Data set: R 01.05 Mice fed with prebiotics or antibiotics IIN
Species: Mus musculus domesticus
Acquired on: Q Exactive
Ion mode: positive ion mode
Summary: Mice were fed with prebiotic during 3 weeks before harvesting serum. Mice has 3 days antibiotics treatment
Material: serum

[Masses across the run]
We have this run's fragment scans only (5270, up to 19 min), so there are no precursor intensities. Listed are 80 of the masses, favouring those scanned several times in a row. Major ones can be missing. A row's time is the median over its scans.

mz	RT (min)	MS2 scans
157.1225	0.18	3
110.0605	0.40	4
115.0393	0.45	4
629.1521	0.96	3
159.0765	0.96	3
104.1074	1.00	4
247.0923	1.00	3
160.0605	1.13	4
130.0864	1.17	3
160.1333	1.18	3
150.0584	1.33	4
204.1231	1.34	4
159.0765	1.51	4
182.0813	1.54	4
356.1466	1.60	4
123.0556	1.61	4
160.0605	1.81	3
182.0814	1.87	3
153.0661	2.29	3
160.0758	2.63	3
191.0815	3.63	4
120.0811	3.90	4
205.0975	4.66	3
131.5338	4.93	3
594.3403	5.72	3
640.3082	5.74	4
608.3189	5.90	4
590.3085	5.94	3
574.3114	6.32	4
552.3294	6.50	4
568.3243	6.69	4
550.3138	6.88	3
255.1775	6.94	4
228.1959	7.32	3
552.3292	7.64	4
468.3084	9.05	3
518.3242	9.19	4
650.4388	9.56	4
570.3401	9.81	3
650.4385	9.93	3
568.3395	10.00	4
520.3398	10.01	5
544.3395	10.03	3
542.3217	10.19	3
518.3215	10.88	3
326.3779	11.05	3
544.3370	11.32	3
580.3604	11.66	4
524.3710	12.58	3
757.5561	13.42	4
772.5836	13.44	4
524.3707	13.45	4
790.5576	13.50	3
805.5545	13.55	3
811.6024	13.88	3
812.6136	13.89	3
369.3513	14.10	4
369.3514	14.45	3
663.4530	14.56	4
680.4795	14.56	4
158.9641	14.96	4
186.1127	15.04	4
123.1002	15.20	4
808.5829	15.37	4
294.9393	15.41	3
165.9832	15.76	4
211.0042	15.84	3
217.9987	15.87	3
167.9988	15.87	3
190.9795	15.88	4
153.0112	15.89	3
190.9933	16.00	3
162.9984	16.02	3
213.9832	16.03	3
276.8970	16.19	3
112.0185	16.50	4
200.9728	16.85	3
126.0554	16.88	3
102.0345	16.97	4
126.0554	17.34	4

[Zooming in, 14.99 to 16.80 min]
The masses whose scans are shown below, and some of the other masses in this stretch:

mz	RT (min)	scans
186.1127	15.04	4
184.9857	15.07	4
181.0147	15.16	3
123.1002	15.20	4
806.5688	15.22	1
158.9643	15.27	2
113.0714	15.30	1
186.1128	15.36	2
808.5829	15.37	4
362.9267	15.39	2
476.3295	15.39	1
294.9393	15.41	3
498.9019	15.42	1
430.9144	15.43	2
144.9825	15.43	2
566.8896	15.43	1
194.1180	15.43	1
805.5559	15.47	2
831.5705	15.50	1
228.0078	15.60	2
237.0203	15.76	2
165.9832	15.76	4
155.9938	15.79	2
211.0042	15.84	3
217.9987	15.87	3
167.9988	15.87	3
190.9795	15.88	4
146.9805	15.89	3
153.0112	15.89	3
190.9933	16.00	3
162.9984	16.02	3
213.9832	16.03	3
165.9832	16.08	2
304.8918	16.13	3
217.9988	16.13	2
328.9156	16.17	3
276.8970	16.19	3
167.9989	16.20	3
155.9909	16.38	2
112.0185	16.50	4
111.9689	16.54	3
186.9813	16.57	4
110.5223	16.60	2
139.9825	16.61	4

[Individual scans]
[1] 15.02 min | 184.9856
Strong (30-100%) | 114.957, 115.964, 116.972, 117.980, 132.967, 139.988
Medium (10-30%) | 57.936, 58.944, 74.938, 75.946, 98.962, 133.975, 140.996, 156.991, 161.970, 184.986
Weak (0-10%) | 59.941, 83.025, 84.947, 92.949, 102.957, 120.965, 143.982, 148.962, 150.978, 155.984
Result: Likely inorganic or metal-containing ion.

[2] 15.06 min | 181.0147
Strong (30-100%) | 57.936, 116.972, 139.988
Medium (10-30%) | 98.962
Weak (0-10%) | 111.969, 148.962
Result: Likely inorganic or metal-containing ion.

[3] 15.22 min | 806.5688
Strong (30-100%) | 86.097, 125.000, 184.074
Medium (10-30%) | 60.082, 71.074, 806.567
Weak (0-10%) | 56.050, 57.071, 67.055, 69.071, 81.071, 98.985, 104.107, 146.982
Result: Probably PC 38:6, C46H80NO8P, as [M+H]+.
Assigned peaks: 57.071 C4H9+ | 60.082 C3H10N+ | 67.055 C5H7+ | 86.097 C5H12N+ | 125.000 C2H6O4P+ | 184.074 C5H15NO4P+ | 806.567 C46H81NO8P+ (precursor)

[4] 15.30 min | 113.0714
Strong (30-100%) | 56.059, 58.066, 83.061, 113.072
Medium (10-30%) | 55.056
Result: Composition C5H9N2O+; not identified further. A better scan would help confirm this.
Assigned peaks: 58.066 C3H8N+ | 83.061 C4H7N2+ | 113.072 C5H9N2O+ (precursor)

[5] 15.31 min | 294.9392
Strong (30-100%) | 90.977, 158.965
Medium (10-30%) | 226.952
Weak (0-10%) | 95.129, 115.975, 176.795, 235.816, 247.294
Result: Likely salt cluster ion.

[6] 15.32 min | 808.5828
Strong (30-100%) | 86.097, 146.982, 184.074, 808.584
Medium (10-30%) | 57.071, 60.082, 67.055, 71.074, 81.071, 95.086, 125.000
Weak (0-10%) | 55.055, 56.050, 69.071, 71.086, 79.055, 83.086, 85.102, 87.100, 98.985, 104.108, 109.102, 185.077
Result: Tentative composition C44H84NNaO8P+. Likely class: Glycerophospholipids.
Assigned peaks: 55.055 C4H7+ | 56.050 C3H6N+ | 57.071 C4H9+ | 60.082 C3H10N+ | 67.055 C5H7+ | 69.071 C5H9+ | 71.086 C5H11+ | 79.055 C6H7+ | 81.071 C6H9+ | 86.097 C5H12N+ | 95.086 C7H11+ | 109.102 C8H13+ | 146.982 C2H5NaO4P+ | 808.584 C44H84NNaO8P+ (precursor)

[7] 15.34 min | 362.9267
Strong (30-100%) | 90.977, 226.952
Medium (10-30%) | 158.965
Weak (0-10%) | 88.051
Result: Likely salt cluster ion.

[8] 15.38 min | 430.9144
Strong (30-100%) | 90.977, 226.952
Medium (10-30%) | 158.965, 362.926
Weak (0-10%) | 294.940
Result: Likely salt cluster ion.

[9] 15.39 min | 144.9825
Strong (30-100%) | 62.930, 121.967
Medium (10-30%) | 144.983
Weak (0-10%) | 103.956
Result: Likely inorganic or metal-containing ion.

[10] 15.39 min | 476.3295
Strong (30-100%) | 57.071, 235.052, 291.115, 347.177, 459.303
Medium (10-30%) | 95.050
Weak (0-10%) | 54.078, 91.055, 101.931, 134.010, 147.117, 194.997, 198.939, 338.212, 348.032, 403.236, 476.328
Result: [M+NH4]+ of C28H43O3P; best candidate, uncertain: bis(2,4-ditert-butylphenyl) hydrogen phosphite, CC(C)(C)c1ccc(OP(O)Oc2ccc(C(C)(C)C)cc2C(C)(C)C)c(C(C)(C)C)c1. Likely class: Benzene and substituted derivatives.
Assigned peaks: 57.071 C4H9+ | 91.055 C7H7+ | 147.117 C11H15+ | 235.052 C12H12O3P+ | 291.115 C16H20O3P+ | 347.177 C20H28O3P+ | 459.303 C28H44O3P+ | 476.328 C28H47NO3P+ (precursor)
Candidates for C28H43O3P [M+NH4]+, with the chance of each: 0.54 bis(2,4-ditert-butylphenyl) hydrogen phosphite, CC(C)(C)c1ccc(OP(O)Oc2ccc(C(C)(C)C)cc2C(C)(C)C)c(C(C)(C)C)c1 | 0.46 none of these

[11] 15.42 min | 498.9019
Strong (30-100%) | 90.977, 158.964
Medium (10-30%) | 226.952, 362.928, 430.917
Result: Likely salt cluster ion.

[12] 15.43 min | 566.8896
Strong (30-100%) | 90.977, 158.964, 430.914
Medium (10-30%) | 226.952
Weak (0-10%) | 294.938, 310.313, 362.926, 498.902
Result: Likely salt cluster ion.

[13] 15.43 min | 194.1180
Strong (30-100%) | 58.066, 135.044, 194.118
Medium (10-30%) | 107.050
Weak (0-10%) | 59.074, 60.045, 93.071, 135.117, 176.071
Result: [M]+ of C11H16NO2; best candidate, uncertain: (4-carboxyphenyl)methyl-trimethylazanium, C[N+](C)(C)Cc1ccc(C(=O)O)cc1.
Assigned peaks: 58.066 C3H8N+ | 60.045 C2H6NO+ | 93.071 C7H9+ | 107.050 C7H7O+ | 135.044 C8H7O2+ | 135.117 C10H15+ | 194.118 C11H16NO2+ (precursor)
Candidates for C11H16NO2 [M]+, with the chance of each: 0.56 (4-carboxyphenyl)methyl-trimethylazanium, C[N+](C)(C)Cc1ccc(C(=O)O)cc1 | 0.06 (3-carboxyphenyl)methyl-trimethylazanium, C[N+](C)(C)Cc1cccc(C(=O)O)c1 | 0.38 none of these

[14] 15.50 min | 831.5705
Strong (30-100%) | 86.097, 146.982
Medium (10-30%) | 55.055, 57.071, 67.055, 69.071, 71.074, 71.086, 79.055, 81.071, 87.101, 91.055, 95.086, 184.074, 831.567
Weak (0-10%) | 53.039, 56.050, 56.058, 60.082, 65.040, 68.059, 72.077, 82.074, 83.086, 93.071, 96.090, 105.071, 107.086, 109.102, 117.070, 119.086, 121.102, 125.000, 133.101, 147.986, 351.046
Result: Probably PC 38:5, C46H82NO8P, as [M+Na]+. What was isolated is the M+1 isotope of that ion.

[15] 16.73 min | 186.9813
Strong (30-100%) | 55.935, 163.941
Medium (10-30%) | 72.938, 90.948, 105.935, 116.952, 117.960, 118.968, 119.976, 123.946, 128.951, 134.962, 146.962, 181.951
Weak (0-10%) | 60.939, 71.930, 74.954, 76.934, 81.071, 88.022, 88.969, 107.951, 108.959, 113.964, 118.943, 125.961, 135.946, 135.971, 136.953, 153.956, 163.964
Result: Likely inorganic or metal-containing ion.

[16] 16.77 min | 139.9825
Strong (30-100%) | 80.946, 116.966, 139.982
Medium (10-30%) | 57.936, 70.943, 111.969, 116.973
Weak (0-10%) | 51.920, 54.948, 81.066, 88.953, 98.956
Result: Likely inorganic or metal-containing ion.

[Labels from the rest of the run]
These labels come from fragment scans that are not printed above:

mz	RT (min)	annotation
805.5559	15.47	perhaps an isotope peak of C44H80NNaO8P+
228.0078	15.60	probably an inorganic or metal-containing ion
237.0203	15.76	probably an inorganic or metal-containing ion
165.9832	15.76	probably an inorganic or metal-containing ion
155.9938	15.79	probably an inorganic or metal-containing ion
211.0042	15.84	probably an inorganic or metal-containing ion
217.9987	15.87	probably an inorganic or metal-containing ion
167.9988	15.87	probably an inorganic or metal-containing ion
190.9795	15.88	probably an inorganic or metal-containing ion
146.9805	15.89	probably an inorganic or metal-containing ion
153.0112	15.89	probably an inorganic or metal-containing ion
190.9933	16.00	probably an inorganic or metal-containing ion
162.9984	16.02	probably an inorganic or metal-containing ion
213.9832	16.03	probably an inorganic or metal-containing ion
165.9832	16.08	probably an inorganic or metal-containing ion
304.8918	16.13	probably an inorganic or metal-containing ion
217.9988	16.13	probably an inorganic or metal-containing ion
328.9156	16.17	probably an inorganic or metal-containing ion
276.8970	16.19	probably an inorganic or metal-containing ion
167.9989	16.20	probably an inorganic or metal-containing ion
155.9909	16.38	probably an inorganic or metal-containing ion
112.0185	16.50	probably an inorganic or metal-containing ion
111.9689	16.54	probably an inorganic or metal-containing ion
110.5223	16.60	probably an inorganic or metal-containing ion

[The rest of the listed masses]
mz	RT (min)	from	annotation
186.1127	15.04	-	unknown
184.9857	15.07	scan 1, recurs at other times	probably an inorganic or metal-containing ion (perhaps background, or a peak's tail)
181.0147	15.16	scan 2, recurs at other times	probably an inorganic or metal-containing ion (perhaps background, or a peak's tail)
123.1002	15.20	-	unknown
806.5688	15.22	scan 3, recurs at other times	likely PC 38:6, C46H80NO8P [M+H]+ (perhaps background, or a peak's tail)
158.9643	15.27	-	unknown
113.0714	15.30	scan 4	probably C5H9N2O+
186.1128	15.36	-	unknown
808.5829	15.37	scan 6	tentatively C44H84NNaO8P+
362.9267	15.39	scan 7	probably a salt cluster ion
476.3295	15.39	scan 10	tentatively bis(2,4-ditert-butylphenyl) hydrogen phosphite, C28H43O3P [M+NH4]+, usually a lab contaminant
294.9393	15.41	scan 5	probably a salt cluster ion
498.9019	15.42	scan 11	probably a salt cluster ion
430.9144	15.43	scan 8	probably a salt cluster ion
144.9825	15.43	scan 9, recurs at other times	probably an inorganic or metal-containing ion (perhaps background, or a peak's tail)
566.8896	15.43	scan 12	probably a salt cluster ion
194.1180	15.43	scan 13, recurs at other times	tentatively (4-carboxyphenyl)methyl-trimethylazanium, C11H16NO2 [M]+, usually a lab contaminant (perhaps background, or a peak's tail)
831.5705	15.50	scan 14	perhaps an isotope peak of C46H82NNaO8P+
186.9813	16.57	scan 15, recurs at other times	probably an inorganic or metal-containing ion (perhaps background, or a peak's tail)
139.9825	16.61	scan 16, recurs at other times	probably an inorganic or metal-containing ion (perhaps background, or a peak's tail)